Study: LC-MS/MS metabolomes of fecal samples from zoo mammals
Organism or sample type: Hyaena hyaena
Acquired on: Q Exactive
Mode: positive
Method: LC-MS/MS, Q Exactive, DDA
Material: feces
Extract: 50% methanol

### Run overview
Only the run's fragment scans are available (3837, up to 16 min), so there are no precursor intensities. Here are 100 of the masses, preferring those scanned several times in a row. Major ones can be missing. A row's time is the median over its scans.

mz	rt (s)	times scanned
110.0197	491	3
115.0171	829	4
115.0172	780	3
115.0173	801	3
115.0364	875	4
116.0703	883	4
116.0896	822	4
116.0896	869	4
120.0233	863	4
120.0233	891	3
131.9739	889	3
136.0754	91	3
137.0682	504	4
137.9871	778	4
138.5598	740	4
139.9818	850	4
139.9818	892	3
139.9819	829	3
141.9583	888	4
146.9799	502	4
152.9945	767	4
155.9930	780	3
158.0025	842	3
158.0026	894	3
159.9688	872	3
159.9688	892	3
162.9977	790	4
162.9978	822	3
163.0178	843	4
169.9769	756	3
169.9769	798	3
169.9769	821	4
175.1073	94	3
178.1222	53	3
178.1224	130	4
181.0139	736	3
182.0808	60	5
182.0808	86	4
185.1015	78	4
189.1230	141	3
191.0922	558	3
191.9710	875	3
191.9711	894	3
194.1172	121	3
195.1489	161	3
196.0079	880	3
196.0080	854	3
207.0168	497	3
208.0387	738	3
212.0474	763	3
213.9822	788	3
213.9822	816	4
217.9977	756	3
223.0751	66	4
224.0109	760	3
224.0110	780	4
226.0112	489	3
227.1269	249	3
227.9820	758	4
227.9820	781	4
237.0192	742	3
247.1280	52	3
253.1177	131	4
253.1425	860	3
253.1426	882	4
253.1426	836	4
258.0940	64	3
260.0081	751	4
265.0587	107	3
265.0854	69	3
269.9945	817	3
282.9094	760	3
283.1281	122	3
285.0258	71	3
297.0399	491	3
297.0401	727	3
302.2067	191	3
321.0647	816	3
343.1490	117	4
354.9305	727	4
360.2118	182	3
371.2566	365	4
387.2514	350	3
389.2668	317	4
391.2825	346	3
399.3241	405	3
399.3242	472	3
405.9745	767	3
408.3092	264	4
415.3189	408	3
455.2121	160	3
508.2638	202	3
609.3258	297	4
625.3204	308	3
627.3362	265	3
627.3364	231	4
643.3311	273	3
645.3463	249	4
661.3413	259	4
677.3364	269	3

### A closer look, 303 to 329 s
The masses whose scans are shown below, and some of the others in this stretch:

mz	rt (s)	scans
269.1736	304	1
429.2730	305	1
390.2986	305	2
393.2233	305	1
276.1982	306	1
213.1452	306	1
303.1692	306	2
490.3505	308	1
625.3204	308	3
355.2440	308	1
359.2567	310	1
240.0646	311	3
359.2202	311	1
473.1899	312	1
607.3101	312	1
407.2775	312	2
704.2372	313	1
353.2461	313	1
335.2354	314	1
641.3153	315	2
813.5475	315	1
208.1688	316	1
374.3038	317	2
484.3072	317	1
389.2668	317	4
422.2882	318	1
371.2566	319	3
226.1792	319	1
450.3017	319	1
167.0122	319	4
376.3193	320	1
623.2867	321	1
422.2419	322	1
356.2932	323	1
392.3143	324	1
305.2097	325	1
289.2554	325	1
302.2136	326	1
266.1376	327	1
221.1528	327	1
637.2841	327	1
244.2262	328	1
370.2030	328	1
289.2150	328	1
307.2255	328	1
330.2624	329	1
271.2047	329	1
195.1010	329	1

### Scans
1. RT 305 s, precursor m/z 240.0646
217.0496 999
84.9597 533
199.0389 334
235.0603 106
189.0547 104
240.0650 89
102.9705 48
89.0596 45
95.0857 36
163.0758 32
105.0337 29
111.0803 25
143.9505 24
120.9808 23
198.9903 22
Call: Reads as calcium adduct ion (CaC8H14N3O3+). Estimated probability 0.84.

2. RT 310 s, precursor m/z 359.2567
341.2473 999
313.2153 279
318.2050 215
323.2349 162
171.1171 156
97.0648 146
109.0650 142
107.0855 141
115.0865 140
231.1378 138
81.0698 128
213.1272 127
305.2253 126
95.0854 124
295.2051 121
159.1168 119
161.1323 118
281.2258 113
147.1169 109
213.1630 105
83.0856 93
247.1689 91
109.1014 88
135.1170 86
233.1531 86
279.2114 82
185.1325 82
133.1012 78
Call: Likely Norcholic acid, CC(CC(=O)O)C1CCC2C3C(O)CC4CC(O)CCC4(C)C3CC(O)C12C (C23H38O5, [M+H-2H2O]+). Estimated probability 0.75.
Peak assignments:
- 341.2473: C23H33O2+ (H2O lost)
- 313.2153: C21H29O2+ (C2H6O lost)
- 305.2253: C23H29+ (3 H2O lost)
- 295.2051: C21H27O+
- 281.2258: C21H29+ (C2H6O3 lost)
- 279.2114: C21H27+
- 247.1689: C16H23O2+
- 233.1531: C15H21O2+
- 231.1378: C15H19O2+
- 213.1630: C16H21+
- 213.1272: C15H17O+
- 185.1325: C14H17+
- 171.1171: C13H15+
- 161.1323: C12H17+
- 159.1168: C12H15+
- 147.1169: C11H15+
- 135.1170: C10H15+
- 133.1012: C10H13+
- 109.1014: C8H13+
- 109.0650: C7H9O+
- 107.0855: C8H11+
- 97.0648: C6H9O+
- 95.0854: C7H11+
- 83.0856: C6H11+
- 81.0698: C6H9+
Ranked candidates for C23H38O5 [M+H-2H2O]+:
- Norcholic acid, CC(CC(=O)O)C1CCC2C3C(O)CC4CC(O)CCC4(C)C3CC(O)C12C: 0.75
- Noravicholic acid, CC(CC(=O)O)C1C(O)CC2C3C(O)CC4CC(O)CCC4(C)C3CCC21C: 0.05
- not listed: 0.20

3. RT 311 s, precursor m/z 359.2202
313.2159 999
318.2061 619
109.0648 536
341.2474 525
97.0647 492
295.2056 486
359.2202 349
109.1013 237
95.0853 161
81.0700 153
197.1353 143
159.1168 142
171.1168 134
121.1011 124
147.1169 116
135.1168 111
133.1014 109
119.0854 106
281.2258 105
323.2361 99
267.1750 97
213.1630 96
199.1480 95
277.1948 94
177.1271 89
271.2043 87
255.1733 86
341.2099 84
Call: C22H31O4+; most likely C22H30O4 as [M+H]+. No structure assigned. Estimated probability 0.93. Likely class: Steroids and steroid derivatives.
Peak assignments:
- 359.2202: precursor
- 341.2099: C22H29O3+ (H2O lost)
- 313.2159: C21H29O2+ (CH2O2 lost)
- 295.2056: C21H27O+ (CH2O2 + H2O lost)
- 281.2258: C21H29+ (CH2O4 lost)
- 277.1948: C21H25+
- 267.1750: C19H23O+ (C3H8O3 lost)
- 255.1733: C18H23O+
- 213.1630: C16H21+
- 199.1480: C15H19+
- 177.1271: C12H17O+
- 171.1168: C13H15+
- 159.1168: C12H15+
- 147.1169: C11H15+
- 135.1168: C10H15+
- 133.1014: C10H13+
- 121.1011: C9H13+
- 119.0854: C9H11+
- 109.1013: C8H13+
- 109.0648: C7H9O+
- 97.0647: C6H9O+
- 95.0853: C7H11+
- 81.0700: C6H9+
Ranked candidates for C22H30O4 [M+H]+:
- CC(=O)C1(OC=O)CCC2C3CCC4=CC(=O)CCC4(C)C3CCC21C: 0.04
- CC1CC2C3CCC4=CC(=O)CCC4(C)C3CCC2(C)C1C(=O)C(=O)O: 0.04
- 3-hydroxy-9-oxo-9,10-seco-23,24-bisnor-1,3,5-cholatrienoate, Cc1ccc(O)cc1CCC1C(=O)CCC2(C)C(C(C)C(=O)O)CCC12: 0.03
- CC(C(=O)O)C1CCC2C3CCC4=CC(=O)CCC4(C)C3CC(=O)C12C (in silico): 0.03
- not listed: 0.86

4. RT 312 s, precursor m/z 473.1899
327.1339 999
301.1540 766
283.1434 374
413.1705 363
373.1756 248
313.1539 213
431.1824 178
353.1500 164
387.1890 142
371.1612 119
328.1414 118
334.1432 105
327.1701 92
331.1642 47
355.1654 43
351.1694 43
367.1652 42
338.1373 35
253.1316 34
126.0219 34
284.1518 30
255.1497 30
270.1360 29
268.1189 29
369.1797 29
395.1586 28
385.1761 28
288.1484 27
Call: Candidate ion formulas, none certain: C24H29N2O8+, score 0.80. If C24H29N2O8+: assigned ions: 431.1824 C22H27N2O7+, 413.1705 C22H25N2O6+, 373.1756 C20H25N2O5+, 371.1612 C20H23N2O5+, 367.1652 C21H23N2O4+, 355.1654 C20H23N2O4+, 353.1500 C20H21N2O4+, 351.1694 C21H23N2O3+, 334.1432 C21H20NO3+, 331.1642 C18H23N2O4+, 327.1701 C19H23N2O3+, 327.1339 C18H19N2O4+, 313.1539 C18H21N2O3+, 301.1540 C17H21N2O3+, 283.1434 C17H19N2O2+. Losses from the precursor: C2H4O2 to 413.1705, C6H10O4 to 327.1339.

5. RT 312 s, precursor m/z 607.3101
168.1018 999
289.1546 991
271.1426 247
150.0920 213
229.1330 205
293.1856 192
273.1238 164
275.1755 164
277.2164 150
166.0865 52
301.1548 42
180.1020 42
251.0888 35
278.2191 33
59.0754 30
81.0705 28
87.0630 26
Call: Ion formula probably C33H43N4O7+. Estimated probability 0.78. Likely class: Tetrapyrroles and derivatives.
Peak assignments:
- 301.1548: C17H21N2O3+
- 293.1856: C16H25N2O3+
- 289.1546: C16H21N2O3+
- 277.2164: C18H29O2+
- 275.1755: C16H23N2O2+
- 273.1238: C15H17N2O3+
- 229.1330: C14H17N2O+
- 180.1020: C10H14NO2+
- 168.1018: C9H14NO2+
- 166.0865: C9H12NO2+
- 150.0920: C9H12NO+

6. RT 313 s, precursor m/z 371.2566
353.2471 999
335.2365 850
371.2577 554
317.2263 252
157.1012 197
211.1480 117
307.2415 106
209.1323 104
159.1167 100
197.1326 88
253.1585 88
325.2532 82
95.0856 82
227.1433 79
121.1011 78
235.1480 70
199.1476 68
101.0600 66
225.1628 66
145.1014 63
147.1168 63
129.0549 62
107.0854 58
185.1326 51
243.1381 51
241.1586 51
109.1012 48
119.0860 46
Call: The ion is C24H35O3+. Possibly formed in the source. Estimated probability 1.00.
Peak assignments:
- 371.2577: precursor
- 353.2471: C24H33O2+ (H2O lost)
- 335.2365: C24H31O+ (2 H2O lost)
- 325.2532: C23H33O+ (CH2O2 lost)
- 317.2263: C24H29+ (3 H2O lost)
- 307.2415: C23H31+ (CH2O2 + H2O lost)
- 253.1585: C18H21O+
- 243.1381: C16H19O2+
- 241.1586: C17H21O+
- 227.1433: C16H19O+
- 225.1628: C17H21+
- 211.1480: C16H19+
- 209.1323: C16H17+
- 199.1476: C15H19+
- 197.1326: C15H17+
- 185.1326: C14H17+
- 159.1167: C12H15+
- 157.1012: C12H13+
- 147.1168: C11H15+
- 145.1014: C11H13+
- 129.0549: C6H9O3+
- 121.1011: C9H13+
- 119.0860: C9H11+
- 109.1012: C8H13+
- 107.0854: C8H11+
- 101.0600: C5H9O2+
- 95.0856: C7H11+

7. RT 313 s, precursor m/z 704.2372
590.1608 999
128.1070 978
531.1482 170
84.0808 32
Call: Ion formula probably C37H40Cl2N5O5+. Estimated probability 0.74.
Peak assignments:
- 590.1608: C32H30Cl2N3O4+
- 531.1482: C32H29Cl2O3+
- 128.1070: C7H14NO+
Ranked candidates for C37H39Cl2N5O5 [M+H]+:
- COc1nc(-c2cccc(-c3ccnc(-c4ccc5c(c4)CCCC5NCC4CCC(=O)N4)c3Cl)c2Cl)ccc1CNC(CCO)C(=O)O: 0.47
- COc1nc(-c2cccc(-c3cccc(-c4ccc(CN5CCCCC5C(=O)O)c(OC)n4)c3Cl)c2Cl)ccc1CNCC1CCC(=O)N1: 0.07
- not listed: 0.46

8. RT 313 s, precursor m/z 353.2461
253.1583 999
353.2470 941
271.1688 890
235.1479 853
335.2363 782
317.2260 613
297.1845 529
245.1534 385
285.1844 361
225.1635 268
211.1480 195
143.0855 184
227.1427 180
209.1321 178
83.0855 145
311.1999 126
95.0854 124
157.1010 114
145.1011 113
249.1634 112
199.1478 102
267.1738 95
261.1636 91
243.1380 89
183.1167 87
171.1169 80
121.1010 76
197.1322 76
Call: The ion is C24H33O2+. Possibly formed in the source. Estimated probability 0.99.
Peak assignments:
- 353.2470: precursor
- 335.2363: C24H31O+ (H2O lost)
- 317.2260: C24H29+ (2 H2O lost)
- 311.1999: C21H27O2+ (C3H6 lost)
- 297.1845: C20H25O2+ (C4H8 lost)
- 285.1844: C19H25O2+ (C5H8 lost)
- 271.1688: C18H23O2+ (C6H10 lost)
- 267.1738: C19H23O+ (C5H10O lost)
- 253.1583: C18H21O+
- 249.1634: C19H21+
- 245.1534: C16H21O2+
- 243.1380: C16H19O2+
- 235.1479: C18H19+
- 227.1427: C16H19O+
- 225.1635: C17H21+
- 211.1480: C16H19+
- 209.1321: C16H17+
- 199.1478: C15H19+
- 197.1322: C15H17+
- 183.1167: C14H15+
- 171.1169: C13H15+
- 157.1010: C12H13+
- 145.1011: C11H13+
- 143.0855: C11H11+
- 121.1010: C9H13+
- 95.0854: C7H11+
- 83.0855: C6H11+

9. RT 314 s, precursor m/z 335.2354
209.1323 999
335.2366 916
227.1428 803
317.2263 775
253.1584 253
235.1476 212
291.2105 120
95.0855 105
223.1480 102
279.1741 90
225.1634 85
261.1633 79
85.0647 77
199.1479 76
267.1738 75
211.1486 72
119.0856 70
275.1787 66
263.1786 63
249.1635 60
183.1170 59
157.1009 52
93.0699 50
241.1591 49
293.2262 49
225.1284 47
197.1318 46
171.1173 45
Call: Ion formula probably C24H31O+. Possibly formed in the source. Estimated probability 0.85.
Peak assignments:
- 335.2366: precursor
- 317.2263: C24H29+ (H2O lost)
- 293.2262: C22H29+ (C2H2O lost)
- 291.2105: C22H27+ (C2H4O lost)
- 279.1741: C20H23O+ (C4H8 lost)
- 275.1787: C21H23+ (C3H8O lost)
- 267.1738: C19H23O+ (C5H8 lost)
- 263.1786: C20H23+ (C4H8O lost)
- 261.1633: C20H21+ (C4H10O lost)
- 253.1584: C18H21O+ (C6H10 lost)
- 249.1635: C19H21+ (C5H10O lost)
- 241.1591: C17H21O+ (C7H10 lost)
- 235.1476: C18H19+
- 227.1428: C16H19O+
- 225.1634: C17H21+
- 223.1480: C17H19+
- 211.1486: C16H19+
- 209.1323: C16H17+
- 199.1479: C15H19+
- 197.1318: C15H17+
- 183.1170: C14H15+
- 171.1173: C13H15+
- 157.1009: C12H13+
- 119.0856: C9H11+
- 95.0855: C7H11+
- 93.0699: C7H9+
- 85.0647: C5H9O+

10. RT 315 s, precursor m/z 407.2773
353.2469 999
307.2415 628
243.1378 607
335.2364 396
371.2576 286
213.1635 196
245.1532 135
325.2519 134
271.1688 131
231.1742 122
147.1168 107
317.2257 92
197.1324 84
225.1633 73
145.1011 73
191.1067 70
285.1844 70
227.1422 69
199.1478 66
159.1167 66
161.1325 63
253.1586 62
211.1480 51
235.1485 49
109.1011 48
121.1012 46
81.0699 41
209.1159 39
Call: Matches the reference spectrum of 3-alpha-7-beta-12-keto. Formula C24H38O5, ion [M+H]+, structure CC(CCC(=O)O)C1CCC2C3C(O)CC4CC(O)CCC4(C)C3CC(=O)C12C.
Peak assignments:
- 371.2576: C24H35O3+ (2 H2O lost)
- 353.2469: C24H33O2+ (3 H2O lost)
- 335.2364: C24H31O+
- 325.2519: C23H33O+
- 317.2257: C24H29+
- 307.2415: C23H31+
- 245.1532: C16H21O2+
- 231.1742: C16H23O+
- 213.1635: C16H21+
- 211.1480: C16H19+
- 199.1478: C15H19+
- 197.1324: C15H17+
- 191.1067: C12H15O2+
- 161.1325: C12H17+
- 159.1167: C12H15+
- 147.1168: C11H15+
- 145.1011: C11H13+
- 121.1012: C9H13+
- 109.1011: C8H13+
- 81.0699: C6H9+

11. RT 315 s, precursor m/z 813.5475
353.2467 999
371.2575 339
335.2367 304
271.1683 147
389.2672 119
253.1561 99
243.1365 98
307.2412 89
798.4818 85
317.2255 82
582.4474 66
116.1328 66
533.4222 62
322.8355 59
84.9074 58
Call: Elutes with scan 10, and the two masses fit one molecule, C24H38O5, as [M+H]+ there and [2M+H]+ here. That would make the ion C48H77O10+.
Peak assignments:
- 389.2672: C24H37O4+
- 371.2575: C24H35O3+
- 353.2467: C24H33O2+
- 335.2367: C24H31O+
- 317.2255: C24H29+
- 307.2412: C23H31+
- 271.1683: C18H23O2+

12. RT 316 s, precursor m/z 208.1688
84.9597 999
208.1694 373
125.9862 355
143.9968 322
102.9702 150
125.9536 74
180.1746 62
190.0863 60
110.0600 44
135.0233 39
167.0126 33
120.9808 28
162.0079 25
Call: The ion is C13H22NO+. Another ion of the same compound would help confirm this. Much of the strong signal is not assigned to this ion.

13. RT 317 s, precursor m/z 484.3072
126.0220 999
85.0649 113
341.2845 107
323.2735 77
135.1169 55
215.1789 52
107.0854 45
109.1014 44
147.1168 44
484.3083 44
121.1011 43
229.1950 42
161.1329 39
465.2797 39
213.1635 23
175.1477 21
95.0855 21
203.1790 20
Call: Tentative: Taurolithocholic acid (C26H45NO5S, [M+H]+), CC(CCC(=O)NCCS(=O)(=O)O)C1CCC2C3CCC4CC(O)CCC4(C)C3CCC12C, or a close isomer.
Peak assignments:
- 484.3083: precursor
- 341.2845: C24H37O+
- 323.2735: C24H35+
- 229.1950: C17H25+
- 215.1789: C16H23+
- 213.1635: C16H21+
- 203.1790: C15H23+
- 175.1477: C13H19+
- 161.1329: C12H17+
- 147.1168: C11H15+
- 135.1169: C10H15+
- 126.0220: C2H8NO3S+
- 121.1011: C9H13+
- 109.1014: C8H13+
- 107.0854: C8H11+
- 95.0855: C7H11+
- 85.0649: C5H9O+

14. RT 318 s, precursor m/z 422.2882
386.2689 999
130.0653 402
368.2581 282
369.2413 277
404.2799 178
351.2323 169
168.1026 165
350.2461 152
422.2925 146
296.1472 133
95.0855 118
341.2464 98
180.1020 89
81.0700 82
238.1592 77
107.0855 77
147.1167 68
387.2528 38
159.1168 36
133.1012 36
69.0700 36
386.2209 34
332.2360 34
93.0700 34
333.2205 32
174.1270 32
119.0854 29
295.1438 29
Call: The ion is C24H40NO5+. Estimated probability 0.96.
Peak assignments:
- 422.2925: precursor
- 404.2799: C24H38NO4+ (H2O lost)
- 386.2689: C24H36NO3+ (2 H2O lost)
- 369.2413: C24H33O3+ (2 H2O + NH3 lost)
- 368.2581: C24H34NO2+ (3 H2O lost)
- 351.2323: C24H31O2+
- 350.2461: C21H34O4+•
- 341.2464: C23H33O2+
- 180.1020: C10H14NO2+
- 168.1026: C9H14NO2+
- 147.1167: C11H15+
- 130.0653: C9H8N+
- 107.0855: C8H11+
- 95.0855: C7H11+
- 81.0700: C6H9+

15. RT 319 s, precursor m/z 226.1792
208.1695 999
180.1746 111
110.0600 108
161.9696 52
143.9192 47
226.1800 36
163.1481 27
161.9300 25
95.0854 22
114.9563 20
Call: C13H24NO2+; most likely C13H23NO2 as [M+H]+. No structure assigned. Estimated probability 0.79.
Peak assignments:
- 226.1800: precursor
- 208.1695: C13H22NO+ (H2O lost)
- 180.1746: C12H22N+ (CH2O2 lost)
- 110.0600: C6H8NO+

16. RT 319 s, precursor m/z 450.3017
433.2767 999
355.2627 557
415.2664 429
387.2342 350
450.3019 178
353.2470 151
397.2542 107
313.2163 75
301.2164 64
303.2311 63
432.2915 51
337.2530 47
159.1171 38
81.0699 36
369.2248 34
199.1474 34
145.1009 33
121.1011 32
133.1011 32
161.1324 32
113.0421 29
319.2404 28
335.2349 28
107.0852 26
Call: The ion is C26H44NO3S+. Estimated probability 0.92.
Peak assignments:
- 450.3019: precursor
- 433.2767: C26H41O3S+ (NH3 lost)
- 432.2915: C26H42NO2S+ (H2O lost)
- 415.2664: C26H39O2S+ (H2O + NH3 lost)
- 387.2342: C24H35O2S+
- 355.2627: C24H35O2+
- 353.2470: C24H33O2+
- 337.2530: C24H33O+
- 313.2163: C21H29O2+
- 303.2311: C20H31O2+
- 301.2164: C20H29O2+

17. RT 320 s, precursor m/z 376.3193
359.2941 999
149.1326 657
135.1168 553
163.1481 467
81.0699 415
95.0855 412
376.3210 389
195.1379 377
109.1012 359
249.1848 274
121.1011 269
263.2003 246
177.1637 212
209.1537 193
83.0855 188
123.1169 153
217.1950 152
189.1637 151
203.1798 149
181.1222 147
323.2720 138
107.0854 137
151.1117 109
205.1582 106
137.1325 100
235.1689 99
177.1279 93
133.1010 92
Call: The ion is C24H42NO2+. Estimated probability 1.00.
Peak assignments:
- 376.3210: precursor
- 359.2941: C24H39O2+ (NH3 lost)
- 263.2003: C17H27O2+
- 249.1848: C16H25O2+
- 235.1689: C15H23O2+
- 217.1950: C16H25+
- 209.1537: C13H21O2+
- 205.1582: C14H21O+
- 203.1798: C15H23+
- 195.1379: C12H19O2+
- 189.1637: C14H21+
- 181.1222: C11H17O2+
- 177.1637: C13H21+
- 177.1279: C12H17O+
- 163.1481: C12H19+
- 151.1117: C10H15O+
- 149.1326: C11H17+
- 137.1325: C10H17+
- 135.1168: C10H15+
- 133.1010: C10H13+
- 123.1169: C9H15+
- 121.1011: C9H13+
- 109.1012: C8H13+
- 107.0854: C8H11+
- 95.0855: C7H11+
- 83.0855: C6H11+
- 81.0699: C6H9+

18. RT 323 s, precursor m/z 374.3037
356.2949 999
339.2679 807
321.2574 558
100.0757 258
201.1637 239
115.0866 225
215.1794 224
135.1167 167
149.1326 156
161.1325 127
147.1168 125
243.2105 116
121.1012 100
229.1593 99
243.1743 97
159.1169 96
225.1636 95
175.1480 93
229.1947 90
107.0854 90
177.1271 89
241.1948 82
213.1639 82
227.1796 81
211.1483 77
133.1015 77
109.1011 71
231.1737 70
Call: Level 3: related to the [M+H-H2O]+ ion of glycodeoxycholic acid, CC(CCC(=O)NCC(=O)O)C1CCC2C3CCC4CC(O)CCC4(C)C3CC(O)C12C, with -C2H2O2 (-58.0055 Da). That gives C24H40NO2+. Treat the relationship as a lead only.
Peak assignments:
- 356.2949: C24H38NO+ (H2O lost)
- 339.2679: C24H35O+ (H2O + NH3 lost)
- 321.2574: C24H33+ (2 H2O + NH3 lost)
- 243.2105: C18H27+
- 243.1743: C17H23O+
- 241.1948: C18H25+
- 231.1737: C16H23O+
- 229.1947: C17H25+
- 229.1593: C16H21O+
- 227.1796: C17H23+
- 215.1794: C16H23+
- 213.1639: C16H21+
- 201.1637: C15H21+
- 177.1271: C12H17O+
- 175.1480: C13H19+
- 161.1325: C12H17+
- 159.1169: C12H15+
- 149.1326: C11H17+
- 147.1168: C11H15+
- 135.1167: C10H15+
- 133.1015: C10H13+
- 121.1012: C9H13+
- 109.1011: C8H13+
- 107.0854: C8H11+
- 100.0757: C5H10NO+

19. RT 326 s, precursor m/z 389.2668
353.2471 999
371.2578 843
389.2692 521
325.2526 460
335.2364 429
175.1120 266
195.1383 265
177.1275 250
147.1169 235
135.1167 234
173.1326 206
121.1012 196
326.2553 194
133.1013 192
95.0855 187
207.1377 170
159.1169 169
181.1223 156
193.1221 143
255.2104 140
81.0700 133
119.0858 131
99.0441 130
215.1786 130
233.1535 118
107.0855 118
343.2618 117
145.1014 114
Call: The ion is C24H37O4+. Estimated probability 1.00.
Peak assignments:
- 389.2692: precursor
- 371.2578: C24H35O3+ (H2O lost)
- 353.2471: C24H33O2+ (2 H2O lost)
- 343.2618: C23H35O2+ (CH2O2 lost)
- 335.2364: C24H31O+ (3 H2O lost)
- 325.2526: C23H33O+ (CH2O2 + H2O lost)
- 255.2104: C19H27+
- 233.1535: C15H21O2+
- 215.1786: C16H23+
- 207.1377: C13H19O2+
- 195.1383: C12H19O2+
- 193.1221: C12H17O2+
- 181.1223: C11H17O2+
- 177.1275: C12H17O+
- 175.1120: C12H15O+
- 173.1326: C13H17+
- 159.1169: C12H15+
- 147.1169: C11H15+
- 145.1014: C11H13+
- 135.1167: C10H15+
- 133.1013: C10H13+
- 121.1012: C9H13+
- 119.0858: C9H11+
- 107.0855: C8H11+
- 99.0441: C5H7O2+
- 95.0855: C7H11+
- 81.0700: C6H9+

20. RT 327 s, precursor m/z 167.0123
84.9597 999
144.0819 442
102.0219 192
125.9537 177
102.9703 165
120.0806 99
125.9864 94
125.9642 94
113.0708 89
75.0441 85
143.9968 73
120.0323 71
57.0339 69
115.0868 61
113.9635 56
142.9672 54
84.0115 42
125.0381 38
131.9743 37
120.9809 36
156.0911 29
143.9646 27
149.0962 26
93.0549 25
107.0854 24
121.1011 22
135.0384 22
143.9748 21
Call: Reads as calcium adduct ion (CaC5H7N2O2+). Estimated probability 0.60.

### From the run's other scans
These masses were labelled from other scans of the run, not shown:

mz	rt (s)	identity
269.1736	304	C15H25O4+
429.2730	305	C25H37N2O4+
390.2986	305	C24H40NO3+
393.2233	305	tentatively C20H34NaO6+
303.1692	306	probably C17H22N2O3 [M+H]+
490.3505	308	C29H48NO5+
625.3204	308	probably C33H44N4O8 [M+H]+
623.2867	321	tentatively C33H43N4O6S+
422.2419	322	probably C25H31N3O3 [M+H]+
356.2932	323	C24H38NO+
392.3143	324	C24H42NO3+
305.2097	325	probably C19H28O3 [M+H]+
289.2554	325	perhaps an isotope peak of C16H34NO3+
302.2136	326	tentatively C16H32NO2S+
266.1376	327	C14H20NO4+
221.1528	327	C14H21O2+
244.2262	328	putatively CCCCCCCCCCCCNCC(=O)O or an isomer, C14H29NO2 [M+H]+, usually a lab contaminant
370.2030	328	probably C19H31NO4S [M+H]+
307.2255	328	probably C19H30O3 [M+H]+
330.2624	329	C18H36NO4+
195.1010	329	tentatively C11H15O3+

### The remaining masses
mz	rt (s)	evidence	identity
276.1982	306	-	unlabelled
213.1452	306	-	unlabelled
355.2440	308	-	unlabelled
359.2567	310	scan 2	likely Norcholic acid, C23H38O5 [M+H-2H2O]+
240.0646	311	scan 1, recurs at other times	probably a calcium adduct ion (perhaps background, or a peak's tail)
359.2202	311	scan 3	probably C22H30O4 [M+H]+
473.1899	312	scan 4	unlabelled
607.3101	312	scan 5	tentatively C33H43N4O7+
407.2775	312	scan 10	putatively 3-alpha-7-beta-12-keto, C24H38O5 [M+H]+
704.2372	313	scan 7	tentatively C37H40Cl2N5O5+
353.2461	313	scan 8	C24H33O2+
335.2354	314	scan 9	tentatively C24H31O+
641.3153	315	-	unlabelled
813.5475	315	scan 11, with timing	probably [2M+H]+ of the molecule that gives 407.2775 (putatively 3-alpha-7-beta-12-keto)
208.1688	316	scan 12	probably C13H22NO+ (the spectrum may be mixed)
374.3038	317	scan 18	C24H40NO2+
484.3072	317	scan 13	tentatively Taurolithocholic acid or an isomer, C26H45NO5S [M+H]+
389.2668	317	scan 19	C24H37O4+
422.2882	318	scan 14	C24H40NO5+
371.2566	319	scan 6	C24H35O3+
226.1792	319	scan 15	probably C13H23NO2 [M+H]+
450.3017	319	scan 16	C26H44NO3S+
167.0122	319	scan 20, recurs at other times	probably a calcium adduct ion (perhaps background, or a peak's tail)
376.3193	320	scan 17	C24H42NO2+
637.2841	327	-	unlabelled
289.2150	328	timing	probably [M+H-H2O]+ of the molecule that gives 307.2255 (C19H30O3)
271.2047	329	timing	probably [M+H-2H2O]+ of the molecule that gives 307.2255 (C19H30O3)

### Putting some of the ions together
- At 312 s, 2 masses probably come from one molecule, putatively 3-alpha-7-beta-12-keto (C24H38O5): 407.2775 [M+H]+ and 813.5475 [2M+H]+.
- At 328 s, 3 masses probably come from one molecule, C19H30O3: 307.2255 [M+H]+, 289.2150 [M+H-H2O]+ and 271.2047 [M+H-2H2O]+.